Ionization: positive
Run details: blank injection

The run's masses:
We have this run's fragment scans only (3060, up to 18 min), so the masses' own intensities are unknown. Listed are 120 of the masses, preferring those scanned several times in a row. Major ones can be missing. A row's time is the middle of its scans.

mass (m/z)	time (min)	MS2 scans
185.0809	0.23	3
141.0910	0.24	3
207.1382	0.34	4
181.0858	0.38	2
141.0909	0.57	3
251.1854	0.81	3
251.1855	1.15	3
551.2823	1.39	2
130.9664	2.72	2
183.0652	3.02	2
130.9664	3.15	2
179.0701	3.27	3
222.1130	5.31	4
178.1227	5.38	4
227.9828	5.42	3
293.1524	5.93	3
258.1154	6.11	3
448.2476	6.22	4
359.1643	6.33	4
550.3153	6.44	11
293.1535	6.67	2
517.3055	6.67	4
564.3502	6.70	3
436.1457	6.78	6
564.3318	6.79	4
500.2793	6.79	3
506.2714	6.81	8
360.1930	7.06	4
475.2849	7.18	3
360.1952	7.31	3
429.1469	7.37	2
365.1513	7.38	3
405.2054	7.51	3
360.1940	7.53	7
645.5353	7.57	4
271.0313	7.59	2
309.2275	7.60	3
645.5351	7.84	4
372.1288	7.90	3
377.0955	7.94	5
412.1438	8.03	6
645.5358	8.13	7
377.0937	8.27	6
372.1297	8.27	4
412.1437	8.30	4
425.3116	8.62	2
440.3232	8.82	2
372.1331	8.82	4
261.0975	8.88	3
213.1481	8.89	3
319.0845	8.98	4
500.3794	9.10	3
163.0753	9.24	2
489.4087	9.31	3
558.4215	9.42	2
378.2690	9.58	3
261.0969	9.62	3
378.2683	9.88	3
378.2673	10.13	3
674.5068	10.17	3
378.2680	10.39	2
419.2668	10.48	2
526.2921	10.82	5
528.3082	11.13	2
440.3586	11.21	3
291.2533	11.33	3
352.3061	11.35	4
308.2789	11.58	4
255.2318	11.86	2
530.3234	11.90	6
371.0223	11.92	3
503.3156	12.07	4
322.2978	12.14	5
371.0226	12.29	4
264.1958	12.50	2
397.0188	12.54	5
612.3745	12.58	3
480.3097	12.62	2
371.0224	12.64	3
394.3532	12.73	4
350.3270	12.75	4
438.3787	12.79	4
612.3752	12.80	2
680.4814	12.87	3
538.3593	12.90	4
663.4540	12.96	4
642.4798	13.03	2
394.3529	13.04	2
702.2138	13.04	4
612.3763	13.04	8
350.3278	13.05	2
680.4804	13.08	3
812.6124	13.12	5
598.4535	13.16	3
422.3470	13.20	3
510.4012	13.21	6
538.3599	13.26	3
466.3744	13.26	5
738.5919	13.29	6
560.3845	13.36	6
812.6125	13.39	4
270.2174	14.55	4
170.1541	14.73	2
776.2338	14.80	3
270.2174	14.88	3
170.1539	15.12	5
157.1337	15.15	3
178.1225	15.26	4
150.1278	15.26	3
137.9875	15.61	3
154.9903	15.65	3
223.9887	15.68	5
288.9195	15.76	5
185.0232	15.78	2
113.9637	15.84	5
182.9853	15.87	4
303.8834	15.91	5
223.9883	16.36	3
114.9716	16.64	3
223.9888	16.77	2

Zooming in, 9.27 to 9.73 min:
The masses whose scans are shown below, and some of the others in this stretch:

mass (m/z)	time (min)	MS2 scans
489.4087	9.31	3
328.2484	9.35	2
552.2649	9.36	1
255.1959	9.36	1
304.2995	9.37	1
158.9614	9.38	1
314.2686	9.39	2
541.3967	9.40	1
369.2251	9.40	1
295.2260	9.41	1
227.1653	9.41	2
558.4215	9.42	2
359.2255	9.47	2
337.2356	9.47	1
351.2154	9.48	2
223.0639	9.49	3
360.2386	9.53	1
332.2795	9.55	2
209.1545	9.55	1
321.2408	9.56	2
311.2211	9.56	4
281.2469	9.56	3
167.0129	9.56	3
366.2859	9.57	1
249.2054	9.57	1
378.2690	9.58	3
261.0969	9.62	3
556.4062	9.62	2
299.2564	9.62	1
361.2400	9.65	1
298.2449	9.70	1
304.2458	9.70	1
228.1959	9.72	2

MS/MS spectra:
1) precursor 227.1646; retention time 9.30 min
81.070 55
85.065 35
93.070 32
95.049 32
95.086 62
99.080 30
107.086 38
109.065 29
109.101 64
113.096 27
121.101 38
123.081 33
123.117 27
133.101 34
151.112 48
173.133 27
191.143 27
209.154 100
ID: Ion formula C13H23O3+; adduct and structure open. (p = 1.00).
Fragment ions:
m/z 81.070 C6H9+
m/z 85.065 C5H9O+
m/z 93.070 C7H9+
m/z 95.049 C6H7O+
m/z 95.086 C7H11+
m/z 99.080 C6H11O+
m/z 107.086 C8H11+
m/z 109.065 C7H9O+
m/z 109.101 C8H13+
m/z 113.096 C7H13O+
m/z 121.101 C9H13+
m/z 123.081 C8H11O+
m/z 123.117 C9H15+
m/z 133.101 C10H13+
m/z 151.112 C10H15O+ (loss of C3H8O2)
m/z 173.133 C13H17+ (loss of 3 H2O)
m/z 191.143 C13H19O+ (loss of 2 H2O)
m/z 209.154 C13H21O2+ (loss of H2O)

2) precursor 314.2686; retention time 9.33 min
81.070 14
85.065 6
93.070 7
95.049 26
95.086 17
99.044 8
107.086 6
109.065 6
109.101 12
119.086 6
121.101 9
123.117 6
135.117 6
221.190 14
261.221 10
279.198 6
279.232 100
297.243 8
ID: Likely formula C18H32O3 ([M+NH4]+, ion C18H36NO3+). (p = 0.97).
Candidates for C18H32O3 [M+NH4]+, with the chance of each:
CCCCCCCCCCC(=O)CCC(=O)CCC(C)=O (in silico), p=0.04
octadecane-3,6,9-trione, CCCCCCCCCC(=O)CCC(=O)CCC(=O)CC, p=0.03
15,15-dimethylhexadecane-2,5,13-trione, CC(=O)CCC(=O)CCCCCCCC(=O)CC(C)(C)C, p=0.03
not listed, p=0.90
Fragment ions:
m/z 81.070 C6H9+
m/z 85.065 C5H9O+
m/z 93.070 C7H9+
m/z 95.049 C6H7O+
m/z 95.086 C7H11+
m/z 99.044 C5H7O2+
m/z 107.086 C8H11+
m/z 109.065 C7H9O+
m/z 109.101 C8H13+
m/z 119.086 C9H11+
m/z 121.101 C9H13+
m/z 123.117 C9H15+
m/z 135.117 C10H15+
m/z 221.190 C15H25O+
m/z 261.221 C18H29O+ (loss of 2 H2O + NH3)
m/z 279.232 C18H31O2+ (loss of H2O + NH3)
m/z 297.243 C18H33O3+ (loss of NH3)

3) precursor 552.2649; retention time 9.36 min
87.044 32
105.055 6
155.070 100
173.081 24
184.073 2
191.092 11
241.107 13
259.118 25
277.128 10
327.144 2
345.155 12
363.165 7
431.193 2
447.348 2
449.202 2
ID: [M+NH4]+ of C24H38O13, probably CC(O)CC(=O)OC(C)CC(=O)OC(C)CC(=O)OC(C)CC(=O)OC(C)CC(=O)OC(C)CC(=O)O. (p = 0.76). Likely class: Carboxylic acids and derivatives.
Candidates for C24H38O13 [M+NH4]+, with the chance of each:
CC(O)CC(=O)OC(C)CC(=O)OC(C)CC(=O)OC(C)CC(=O)OC(C)CC(=O)OC(C)CC(=O)O, p=0.76
not listed, p=0.24
Fragment ions:
m/z 87.044 C4H7O2+
m/z 105.055 C4H9O3+
m/z 155.070 C8H11O3+
m/z 173.081 C8H13O4+
m/z 191.092 C8H15O5+
m/z 241.107 C12H17O5+
m/z 259.118 C12H19O6+
m/z 277.128 C12H21O7+
m/z 345.155 C16H25O8+
m/z 363.165 C16H27O9+

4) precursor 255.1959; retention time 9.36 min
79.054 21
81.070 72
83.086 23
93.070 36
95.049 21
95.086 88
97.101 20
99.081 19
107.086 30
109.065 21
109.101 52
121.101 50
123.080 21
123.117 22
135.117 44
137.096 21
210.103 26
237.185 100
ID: Likely formula C15H26O3 ([M+H]+, ion C15H27O3+). (p = 0.72).
Candidates for C15H26O3 [M+H]+, with the chance of each:
pentadecane-2,5,14-trione, CC(=O)CCCCCCCCC(=O)CCC(C)=O, p=0.11
not listed, p=0.89
Fragment ions:
m/z 79.054 C6H7+
m/z 81.070 C6H9+
m/z 83.086 C6H11+
m/z 93.070 C7H9+
m/z 95.049 C6H7O+
m/z 95.086 C7H11+
m/z 97.101 C7H13+
m/z 99.081 C6H11O+
m/z 107.086 C8H11+
m/z 109.065 C7H9O+
m/z 109.101 C8H13+
m/z 121.101 C9H13+
m/z 123.080 C8H11O+
m/z 123.117 C9H15+
m/z 135.117 C10H15+
m/z 137.096 C9H13O+
m/z 237.185 C15H25O2+ (loss of H2O)

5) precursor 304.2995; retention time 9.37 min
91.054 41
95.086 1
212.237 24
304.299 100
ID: [M]+ of C21H38N; a weak lead is Benzododecinium, CCCCCCCCCCCC[N+](C)(C)Cc1ccccc1 or something close to it. (p = 0.65). Likely class: Benzene and substituted derivatives.
Fragment ions:
m/z 91.054 C7H7+
m/z 212.237 C14H30N+ (loss of C7H8)
m/z 304.299 C21H38N+ (precursor)

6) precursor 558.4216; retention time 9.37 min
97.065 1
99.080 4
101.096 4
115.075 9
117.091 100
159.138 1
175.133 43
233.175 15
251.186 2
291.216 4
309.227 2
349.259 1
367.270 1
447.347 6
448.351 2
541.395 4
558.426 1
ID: Tentatively PPG (9), CC(O)COC(C)COC(C)COC(C)COC(C)COC(C)COC(C)COC(C)COC(C)CO (C27H56O10, [M+NH4]+). (p = 0.67). Likely class: Organooxygen compounds.
Candidates for C27H56O10 [M+NH4]+, with the chance of each:
PPG (9), CC(O)COC(C)COC(C)COC(C)COC(C)COC(C)COC(C)COC(C)COC(C)CO, p=0.67
not listed, p=0.33
Fragment ions:
m/z 115.075 C6H11O2+
m/z 117.091 C6H13O2+
m/z 175.133 C9H19O3+
m/z 233.175 C12H25O4+
m/z 541.395 C27H57O10+ (loss of NH3)
m/z 558.426 C27H60NO10+ (precursor)

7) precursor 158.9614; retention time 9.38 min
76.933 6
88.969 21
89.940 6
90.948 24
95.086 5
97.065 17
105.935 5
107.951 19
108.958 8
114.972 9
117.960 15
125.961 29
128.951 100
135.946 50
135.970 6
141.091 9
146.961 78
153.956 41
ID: Reads as salt cluster ion. (p = 0.80)

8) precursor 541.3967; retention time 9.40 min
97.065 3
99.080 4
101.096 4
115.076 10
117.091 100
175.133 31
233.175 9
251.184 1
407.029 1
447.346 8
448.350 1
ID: Appears at about the same time as scan 6, and together they fit one molecule, C27H56O10, as [M+NH4]+ there and [M+H]+ here. Tentatively PPG (9), CC(O)COC(C)COC(C)COC(C)COC(C)COC(C)COC(C)COC(C)COC(C)CO (C27H56O10, [M+H]+). (p = 0.67). Likely class: Organooxygen compounds.
Candidates for C27H56O10 [M+H]+, with the chance of each:
PPG (9), CC(O)COC(C)COC(C)COC(C)COC(C)COC(C)COC(C)COC(C)COC(C)CO, p=0.67
not listed, p=0.33
Fragment ions:
m/z 99.080 C6H11O+
m/z 115.076 C6H11O2+
m/z 117.091 C6H13O2+
m/z 175.133 C9H19O3+
m/z 233.175 C12H25O4+

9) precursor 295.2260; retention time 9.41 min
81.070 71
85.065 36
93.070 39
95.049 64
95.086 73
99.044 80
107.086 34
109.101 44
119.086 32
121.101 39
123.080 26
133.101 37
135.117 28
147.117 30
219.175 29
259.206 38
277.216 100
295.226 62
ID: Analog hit: 1-methyl-4-(6-methylhept-5-en-2-yl)-2,3-dioxabicyclo[2.2.2]oct-5-ene | CC(C)=CCCC(C)C12C=CC(C)(CC1)OO2 | [M+H]+ | delta +58.0419 | +C3H6O. Formula C18H30O3, [M+H]+. Treat the relationship as a lead only.
Fragment ions:
m/z 81.070 C6H9+
m/z 85.065 C5H9O+
m/z 93.070 C7H9+
m/z 95.049 C6H7O+
m/z 95.086 C7H11+
m/z 107.086 C8H11+
m/z 109.101 C8H13+
m/z 119.086 C9H11+
m/z 121.101 C9H13+
m/z 123.080 C8H11O+
m/z 133.101 C10H13+
m/z 135.117 C10H15+
m/z 147.117 C11H15+
m/z 219.175 C15H23O+ (loss of C3H8O2)
m/z 259.206 C18H27O+ (loss of 2 H2O)
m/z 277.216 C18H29O2+ (loss of H2O)
m/z 295.226 C18H31O3+ (precursor)

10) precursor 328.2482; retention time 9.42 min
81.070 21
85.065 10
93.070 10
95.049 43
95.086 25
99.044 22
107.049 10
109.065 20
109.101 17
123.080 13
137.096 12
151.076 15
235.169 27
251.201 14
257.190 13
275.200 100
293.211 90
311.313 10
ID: Likely formula C18H30O4 ([M+NH4]+, ion C18H34NO4+). (p = 0.95).
Fragment ions:
m/z 81.070 C6H9+
m/z 85.065 C5H9O+
m/z 93.070 C7H9+
m/z 95.049 C6H7O+
m/z 95.086 C7H11+
m/z 99.044 C5H7O2+
m/z 107.049 C7H7O+
m/z 109.065 C7H9O+
m/z 109.101 C8H13+
m/z 123.080 C8H11O+
m/z 137.096 C9H13O+
m/z 151.076 C9H11O2+
m/z 235.169 C15H23O2+
m/z 251.201 C16H27O2+ (loss of C2H7NO2)
m/z 257.190 C18H25O+
m/z 275.200 C18H27O2+ (loss of 2 H2O + NH3)
m/z 293.211 C18H29O3+ (loss of H2O + NH3)

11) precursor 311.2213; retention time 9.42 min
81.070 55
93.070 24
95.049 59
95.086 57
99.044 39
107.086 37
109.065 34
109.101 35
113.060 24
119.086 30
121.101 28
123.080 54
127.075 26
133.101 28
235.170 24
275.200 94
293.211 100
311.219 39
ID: Ion formula C18H31O4+; adduct and structure open. (p = 0.99).
Fragment ions:
m/z 81.070 C6H9+
m/z 93.070 C7H9+
m/z 95.049 C6H7O+
m/z 95.086 C7H11+
m/z 99.044 C5H7O2+
m/z 107.086 C8H11+
m/z 109.065 C7H9O+
m/z 109.101 C8H13+
m/z 113.060 C6H9O2+
m/z 119.086 C9H11+
m/z 121.101 C9H13+
m/z 123.080 C8H11O+
m/z 127.075 C7H11O2+
m/z 133.101 C10H13+
m/z 235.170 C15H23O2+ (loss of C3H8O2)
m/z 275.200 C18H27O2+ (loss of 2 H2O)
m/z 293.211 C18H29O3+ (loss of H2O)
m/z 311.219 C18H31O4+ (precursor)

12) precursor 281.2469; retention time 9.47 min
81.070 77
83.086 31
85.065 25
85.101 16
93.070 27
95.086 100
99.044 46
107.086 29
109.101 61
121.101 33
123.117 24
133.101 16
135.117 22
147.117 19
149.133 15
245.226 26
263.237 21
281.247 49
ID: Ion formula C18H33O2+; adduct and structure open. (p = 1.00). Likely class: Fatty Acyls.
Fragment ions:
m/z 81.070 C6H9+
m/z 83.086 C6H11+
m/z 85.065 C5H9O+
m/z 85.101 C6H13+
m/z 93.070 C7H9+
m/z 95.086 C7H11+
m/z 99.044 C5H7O2+
m/z 107.086 C8H11+
m/z 109.101 C8H13+
m/z 121.101 C9H13+
m/z 123.117 C9H15+
m/z 133.101 C10H13+
m/z 135.117 C10H15+
m/z 147.117 C11H15+
m/z 149.133 C11H17+
m/z 245.226 C18H29+ (loss of 2 H2O)
m/z 263.237 C18H31O+ (loss of H2O)
m/z 281.247 C18H33O2+ (precursor)

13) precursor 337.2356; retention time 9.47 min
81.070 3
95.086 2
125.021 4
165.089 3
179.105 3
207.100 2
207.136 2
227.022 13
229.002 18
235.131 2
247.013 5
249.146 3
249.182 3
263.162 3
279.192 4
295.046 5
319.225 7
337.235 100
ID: Likely formula C18H34O4 ([M+Na]+, ion C18H34NaO4+). Another ion of the same compound would help confirm this. (p = 0.77).
Fragment ions:
m/z 81.070 C6H9+
m/z 95.086 C7H11+
m/z 125.021 C4H6NaO3+
m/z 165.089 C8H14NaO2+
m/z 179.105 C9H16NaO2+
m/z 207.100 C10H16NaO3+
m/z 207.136 C11H20NaO2+
m/z 235.131 C12H20NaO3+
m/z 249.146 C13H22NaO3+ (loss of C5H12O)
m/z 249.182 C14H26NaO2+ (loss of C4H8O2)
m/z 263.162 C14H24NaO3+ (loss of C4H10O)
m/z 279.192 C15H28NaO3+ (loss of C3H6O)
m/z 319.225 C18H32NaO3+ (loss of H2O)
m/z 337.235 C18H34NaO4+ (precursor)

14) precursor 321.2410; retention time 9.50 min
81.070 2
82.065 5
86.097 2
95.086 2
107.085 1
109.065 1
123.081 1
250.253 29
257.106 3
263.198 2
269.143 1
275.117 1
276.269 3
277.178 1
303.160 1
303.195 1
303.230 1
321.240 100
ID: Ion formula probably C20H33O3+. This scan alone may not settle the call.

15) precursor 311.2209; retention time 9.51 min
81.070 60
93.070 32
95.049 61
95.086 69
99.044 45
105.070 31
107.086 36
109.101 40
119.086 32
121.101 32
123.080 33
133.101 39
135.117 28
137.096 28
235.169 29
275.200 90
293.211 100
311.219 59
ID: Ion formula C18H31O4+; adduct and structure open. (p = 0.99).
Fragment ions:
m/z 81.070 C6H9+
m/z 93.070 C7H9+
m/z 95.049 C6H7O+
m/z 95.086 C7H11+
m/z 99.044 C5H7O2+
m/z 105.070 C8H9+
m/z 107.086 C8H11+
m/z 109.101 C8H13+
m/z 119.086 C9H11+
m/z 121.101 C9H13+
m/z 123.080 C8H11O+
m/z 133.101 C10H13+
m/z 135.117 C10H15+
m/z 137.096 C9H13O+
m/z 235.169 C15H23O2+ (loss of C3H8O2)
m/z 275.200 C18H27O2+ (loss of 2 H2O)
m/z 293.211 C18H29O3+ (loss of H2O)
m/z 311.219 C18H31O4+ (precursor)

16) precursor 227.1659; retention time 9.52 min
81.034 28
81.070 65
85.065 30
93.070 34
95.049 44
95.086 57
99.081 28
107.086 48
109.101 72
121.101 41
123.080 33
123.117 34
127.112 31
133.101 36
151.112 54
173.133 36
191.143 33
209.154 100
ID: Ion formula C13H23O3+; adduct and structure open. (p = 0.97).
Fragment ions:
m/z 81.034 C5H5O+
m/z 81.070 C6H9+
m/z 85.065 C5H9O+
m/z 93.070 C7H9+
m/z 95.049 C6H7O+
m/z 95.086 C7H11+
m/z 99.081 C6H11O+
m/z 107.086 C8H11+
m/z 109.101 C8H13+
m/z 121.101 C9H13+
m/z 123.080 C8H11O+
m/z 123.117 C9H15+
m/z 127.112 C8H15O+
m/z 133.101 C10H13+
m/z 151.112 C10H15O+ (loss of C3H8O2)
m/z 173.133 C13H17+ (loss of 3 H2O)
m/z 191.143 C13H19O+ (loss of 2 H2O)
m/z 209.154 C13H21O2+ (loss of H2O)

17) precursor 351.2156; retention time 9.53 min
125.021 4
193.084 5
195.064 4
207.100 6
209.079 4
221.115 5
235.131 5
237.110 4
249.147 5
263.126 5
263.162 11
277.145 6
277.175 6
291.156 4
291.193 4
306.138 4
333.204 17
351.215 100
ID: Ion formula probably C20H31O5+. (p = 0.53).
Fragment ions:
m/z 195.064 C10H11O4+
m/z 207.100 C12H15O3+
m/z 209.079 C11H13O4+
m/z 235.131 C14H19O3+
m/z 249.147 C15H21O3+
m/z 263.126 C15H19O4+ (loss of C5H12O)
m/z 277.145 C16H21O4+ (loss of C4H10O)
m/z 291.193 C18H27O3+ (loss of C2H4O2)
m/z 333.204 C20H29O4+ (loss of H2O)
m/z 351.215 C20H31O5+ (precursor)

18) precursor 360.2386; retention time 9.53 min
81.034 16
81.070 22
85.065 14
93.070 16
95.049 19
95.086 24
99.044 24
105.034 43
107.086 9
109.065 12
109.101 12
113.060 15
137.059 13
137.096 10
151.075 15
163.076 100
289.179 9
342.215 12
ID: Fragments with one fitting formula: 107.086 C8H11+, 95.086 C7H11+, 93.070 C7H9+, 81.070 C6H9+. Tentative formulas, best first: C18H34NO6+, score 0.45.

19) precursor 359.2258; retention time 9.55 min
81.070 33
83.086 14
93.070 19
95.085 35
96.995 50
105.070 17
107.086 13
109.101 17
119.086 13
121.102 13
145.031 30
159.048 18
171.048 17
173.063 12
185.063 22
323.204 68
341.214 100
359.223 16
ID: Reads as metal adduct ion. (p = 0.53)

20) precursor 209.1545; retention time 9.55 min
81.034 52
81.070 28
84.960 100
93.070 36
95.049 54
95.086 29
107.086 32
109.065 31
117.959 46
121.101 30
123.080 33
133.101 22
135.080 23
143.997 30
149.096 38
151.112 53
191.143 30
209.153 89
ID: Ion formula C13H21O2+; adduct and structure open. (p = 1.00).
Candidates for C13H20O2 [M+H]+, with the chance of each:
CC(=O)C=CC12OC1(C)CCCC2(C)C, p=0.14
not listed, p=0.86
Fragment ions:
m/z 81.034 C5H5O+
m/z 81.070 C6H9+
m/z 93.070 C7H9+
m/z 95.049 C6H7O+
m/z 95.086 C7H11+
m/z 107.086 C8H11+
m/z 109.065 C7H9O+
m/z 121.101 C9H13+ (loss of C4H8O2)
m/z 123.080 C8H11O+ (loss of C5H10O)
m/z 133.101 C10H13+ (loss of C3H8O2)
m/z 135.080 C9H11O+ (loss of C4H10O)
m/z 149.096 C10H13O+ (loss of C3H8O)
m/z 151.112 C10H15O+ (loss of C3H6O)
m/z 191.143 C13H19O+ (loss of H2O)
m/z 209.153 C13H21O2+ (precursor)

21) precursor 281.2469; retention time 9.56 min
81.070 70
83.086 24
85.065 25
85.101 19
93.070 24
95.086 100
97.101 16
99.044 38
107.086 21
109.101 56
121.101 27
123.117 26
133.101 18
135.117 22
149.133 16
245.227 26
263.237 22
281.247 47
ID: Ion formula C18H33O2+; adduct and structure open. (p = 1.00).
Fragment ions:
m/z 81.070 C6H9+
m/z 83.086 C6H11+
m/z 85.065 C5H9O+
m/z 85.101 C6H13+
m/z 93.070 C7H9+
m/z 95.086 C7H11+
m/z 97.101 C7H13+
m/z 99.044 C5H7O2+
m/z 107.086 C8H11+
m/z 109.101 C8H13+
m/z 121.101 C9H13+
m/z 123.117 C9H15+
m/z 133.101 C10H13+
m/z 135.117 C10H15+
m/z 149.133 C11H17+
m/z 245.227 C18H29+ (loss of 2 H2O)
m/z 263.237 C18H31O+ (loss of H2O)
m/z 281.247 C18H33O2+ (precursor)

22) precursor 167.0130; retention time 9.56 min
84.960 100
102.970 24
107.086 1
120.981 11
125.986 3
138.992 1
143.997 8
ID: Reads as inorganic or metal-containing ion. (p = 0.80)

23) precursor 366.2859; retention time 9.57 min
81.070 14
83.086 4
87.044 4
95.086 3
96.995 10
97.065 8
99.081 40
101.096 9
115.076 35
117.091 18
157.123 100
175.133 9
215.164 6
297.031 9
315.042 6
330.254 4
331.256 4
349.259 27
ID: Likely formula C18H36O6 ([M+NH4]+, ion C18H40NO6+). (p = 0.94).
Candidates for C18H36O6 [M+NH4]+, with the chance of each:
C=CCOCC(C)OCC(C)OCC(C)OCC(C)OCC(C)O, p=0.17
CC1COC(C)COC(C)COC(C)COC(C)COC(C)CO1, p=0.11
1,5,9,13,17,21-hexaoxacyclotetracosane, C1COCCCOCCCOCCCOCCCOCCCOC1, p=0.07
C=CCOC(C)COC(C)COC(C)COC(C)COC(C)CO, p=0.04
not listed, p=0.61
Fragment ions:
m/z 81.070 C6H9+
m/z 97.065 C6H9O+
m/z 99.081 C6H11O+
m/z 101.096 C6H13O+
m/z 115.076 C6H11O2+
m/z 117.091 C6H13O2+
m/z 157.123 C9H17O2+
m/z 175.133 C9H19O3+
m/z 349.259 C18H37O6+ (loss of NH3)

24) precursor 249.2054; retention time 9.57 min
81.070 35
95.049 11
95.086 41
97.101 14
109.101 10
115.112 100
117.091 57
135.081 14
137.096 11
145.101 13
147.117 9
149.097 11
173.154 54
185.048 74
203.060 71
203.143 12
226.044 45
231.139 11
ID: Likely formula C13H28O4 ([M+H]+, ion C13H29O4+). (p = 0.90). Likely class: Organooxygen compounds. This scan alone may not settle the call.
Fragment ions:
m/z 81.070 C6H9+
m/z 95.049 C6H7O+
m/z 95.086 C7H11+
m/z 97.101 C7H13+
m/z 109.101 C8H13+
m/z 115.112 C7H15O+
m/z 117.091 C6H13O2+
m/z 147.117 C11H15+
m/z 173.154 C10H21O2+ (loss of C3H8O2)

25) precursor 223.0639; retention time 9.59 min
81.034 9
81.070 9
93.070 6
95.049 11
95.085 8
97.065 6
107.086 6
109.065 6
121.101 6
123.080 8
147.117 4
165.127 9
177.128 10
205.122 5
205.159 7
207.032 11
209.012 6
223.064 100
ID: Fragments with one fitting formula: 107.086 C8H11+, 93.070 C7H9+, 81.070 C6H9+.

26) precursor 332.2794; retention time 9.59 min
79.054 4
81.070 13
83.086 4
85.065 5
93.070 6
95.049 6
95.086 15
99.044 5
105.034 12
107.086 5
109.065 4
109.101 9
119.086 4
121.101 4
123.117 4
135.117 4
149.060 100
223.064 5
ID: Ion formula probably C18H38NO4+.

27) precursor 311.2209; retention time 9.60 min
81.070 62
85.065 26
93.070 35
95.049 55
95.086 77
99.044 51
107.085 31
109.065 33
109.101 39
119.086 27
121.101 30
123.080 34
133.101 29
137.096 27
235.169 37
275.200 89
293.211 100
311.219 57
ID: Ion formula C18H31O4+; adduct and structure open. (p = 0.99).
Fragment ions:
m/z 81.070 C6H9+
m/z 85.065 C5H9O+
m/z 93.070 C7H9+
m/z 95.049 C6H7O+
m/z 95.086 C7H11+
m/z 99.044 C5H7O2+
m/z 107.085 C8H11+
m/z 109.065 C7H9O+
m/z 109.101 C8H13+
m/z 119.086 C9H11+
m/z 121.101 C9H13+
m/z 123.080 C8H11O+
m/z 133.101 C10H13+
m/z 137.096 C9H13O+
m/z 235.169 C15H23O2+ (loss of C3H8O2)
m/z 275.200 C18H27O2+ (loss of 2 H2O)
m/z 293.211 C18H29O3+ (loss of H2O)
m/z 311.219 C18H31O4+ (precursor)

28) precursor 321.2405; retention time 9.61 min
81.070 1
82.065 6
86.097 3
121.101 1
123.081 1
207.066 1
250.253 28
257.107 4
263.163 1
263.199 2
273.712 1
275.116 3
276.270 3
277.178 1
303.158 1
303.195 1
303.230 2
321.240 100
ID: Fragments with one fitting formula: 86.097 C5H12N+, 82.065 C5H8N+.

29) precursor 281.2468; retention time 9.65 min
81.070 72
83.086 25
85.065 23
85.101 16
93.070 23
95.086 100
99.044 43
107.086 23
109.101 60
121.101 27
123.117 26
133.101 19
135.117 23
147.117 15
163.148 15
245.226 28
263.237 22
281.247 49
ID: Ion formula C18H33O2+; adduct and structure open. (p = 1.00). Likely class: Fatty Acyls.
Fragment ions:
m/z 81.070 C6H9+
m/z 83.086 C6H11+
m/z 85.065 C5H9O+
m/z 85.101 C6H13+
m/z 93.070 C7H9+
m/z 95.086 C7H11+
m/z 99.044 C5H7O2+
m/z 107.086 C8H11+
m/z 109.101 C8H13+
m/z 121.101 C9H13+
m/z 123.117 C9H15+
m/z 133.101 C10H13+
m/z 135.117 C10H15+
m/z 147.117 C11H15+
m/z 163.148 C12H19+
m/z 245.226 C18H29+ (loss of 2 H2O)
m/z 263.237 C18H31O+ (loss of H2O)
m/z 281.247 C18H33O2+ (precursor)

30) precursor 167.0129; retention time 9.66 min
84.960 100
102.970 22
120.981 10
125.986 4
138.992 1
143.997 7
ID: Reads as inorganic or metal-containing ion. (p = 0.80)

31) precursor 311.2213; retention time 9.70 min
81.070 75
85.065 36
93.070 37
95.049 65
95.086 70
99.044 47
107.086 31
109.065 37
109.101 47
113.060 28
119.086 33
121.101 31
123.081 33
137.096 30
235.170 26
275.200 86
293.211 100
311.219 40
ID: Ion formula C18H31O4+; adduct and structure open. (p = 0.99).
Fragment ions:
m/z 81.070 C6H9+
m/z 85.065 C5H9O+
m/z 93.070 C7H9+
m/z 95.049 C6H7O+
m/z 95.086 C7H11+
m/z 99.044 C5H7O2+
m/z 107.086 C8H11+
m/z 109.065 C7H9O+
m/z 109.101 C8H13+
m/z 113.060 C6H9O2+
m/z 119.086 C9H11+
m/z 121.101 C9H13+
m/z 123.081 C8H11O+
m/z 137.096 C9H13O+
m/z 235.170 C15H23O2+ (loss of C3H8O2)
m/z 275.200 C18H27O2+ (loss of 2 H2O)
m/z 293.211 C18H29O3+ (loss of H2O)
m/z 311.219 C18H31O4+ (precursor)

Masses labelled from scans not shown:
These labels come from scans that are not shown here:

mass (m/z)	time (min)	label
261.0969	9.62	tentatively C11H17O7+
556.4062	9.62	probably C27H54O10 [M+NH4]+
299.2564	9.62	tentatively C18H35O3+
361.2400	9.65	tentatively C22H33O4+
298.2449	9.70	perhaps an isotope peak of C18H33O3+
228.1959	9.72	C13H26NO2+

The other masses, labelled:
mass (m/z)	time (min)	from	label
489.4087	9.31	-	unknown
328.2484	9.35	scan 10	probably C18H30O4 [M+NH4]+
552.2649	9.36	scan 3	likely CC(O)CC(=O)OC(C)CC(=O)OC(C)CC(=O)OC(C)CC(=O)OC(C)CC(=O)OC(C)CC(=O)O, C24H38O13 [M+NH4]+, usually a lab contaminant
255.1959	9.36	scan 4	probably C15H26O3 [M+H]+
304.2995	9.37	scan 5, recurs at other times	tentatively Benzododecinium or an isomer, C21H38N [M]+, usually a lab contaminant (perhaps background, or a peak's tail)
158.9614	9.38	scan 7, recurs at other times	probably a salt cluster ion (perhaps background, or a peak's tail)
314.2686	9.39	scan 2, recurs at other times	probably C18H32O3 [M+NH4]+ (perhaps background, or a peak's tail)
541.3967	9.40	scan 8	tentatively PPG (9), C27H56O10 [M+H]+, usually a lab contaminant
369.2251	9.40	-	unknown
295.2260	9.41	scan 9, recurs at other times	probably C18H30O3 [M+H]+ (perhaps background, or a peak's tail)
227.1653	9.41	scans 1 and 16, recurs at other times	C13H23O3+ (perhaps background, or a peak's tail)
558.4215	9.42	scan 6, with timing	probably [M+NH4]+ of the molecule that gives 541.3967 (tentatively PPG (9)), usually a lab contaminant
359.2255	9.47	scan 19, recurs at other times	probably a metal adduct ion (perhaps background, or a peak's tail)
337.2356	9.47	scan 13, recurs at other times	probably C18H34O4 [M+Na]+ (perhaps background, or a peak's tail)
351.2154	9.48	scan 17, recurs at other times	tentatively C20H31O5+ (perhaps background, or a peak's tail)
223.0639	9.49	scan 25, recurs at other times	unknown (perhaps background, or a peak's tail)
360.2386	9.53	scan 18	unknown
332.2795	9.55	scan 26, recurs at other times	tentatively C18H38NO4+ (perhaps background, or a peak's tail)
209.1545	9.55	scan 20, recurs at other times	C13H21O2+ (perhaps background, or a peak's tail)
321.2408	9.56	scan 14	tentatively C20H33O3+
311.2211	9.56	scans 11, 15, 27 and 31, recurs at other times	C18H31O4+ (perhaps background, or a peak's tail)
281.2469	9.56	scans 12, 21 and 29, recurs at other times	C18H33O2+ (perhaps background, or a peak's tail)
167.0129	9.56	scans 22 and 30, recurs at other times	probably an inorganic or metal-containing ion (perhaps background, or a peak's tail)
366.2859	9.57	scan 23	probably C18H36O6 [M+NH4]+
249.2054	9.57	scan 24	probably C13H28O4 [M+H]+
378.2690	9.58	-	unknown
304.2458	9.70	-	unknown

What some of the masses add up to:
- At 9.40 min, 2 masses probably come from one molecule, tentatively PPG (9) (C27H56O10), usually a lab contaminant: 541.3967 [M+H]+ and 558.4215 [M+NH4]+.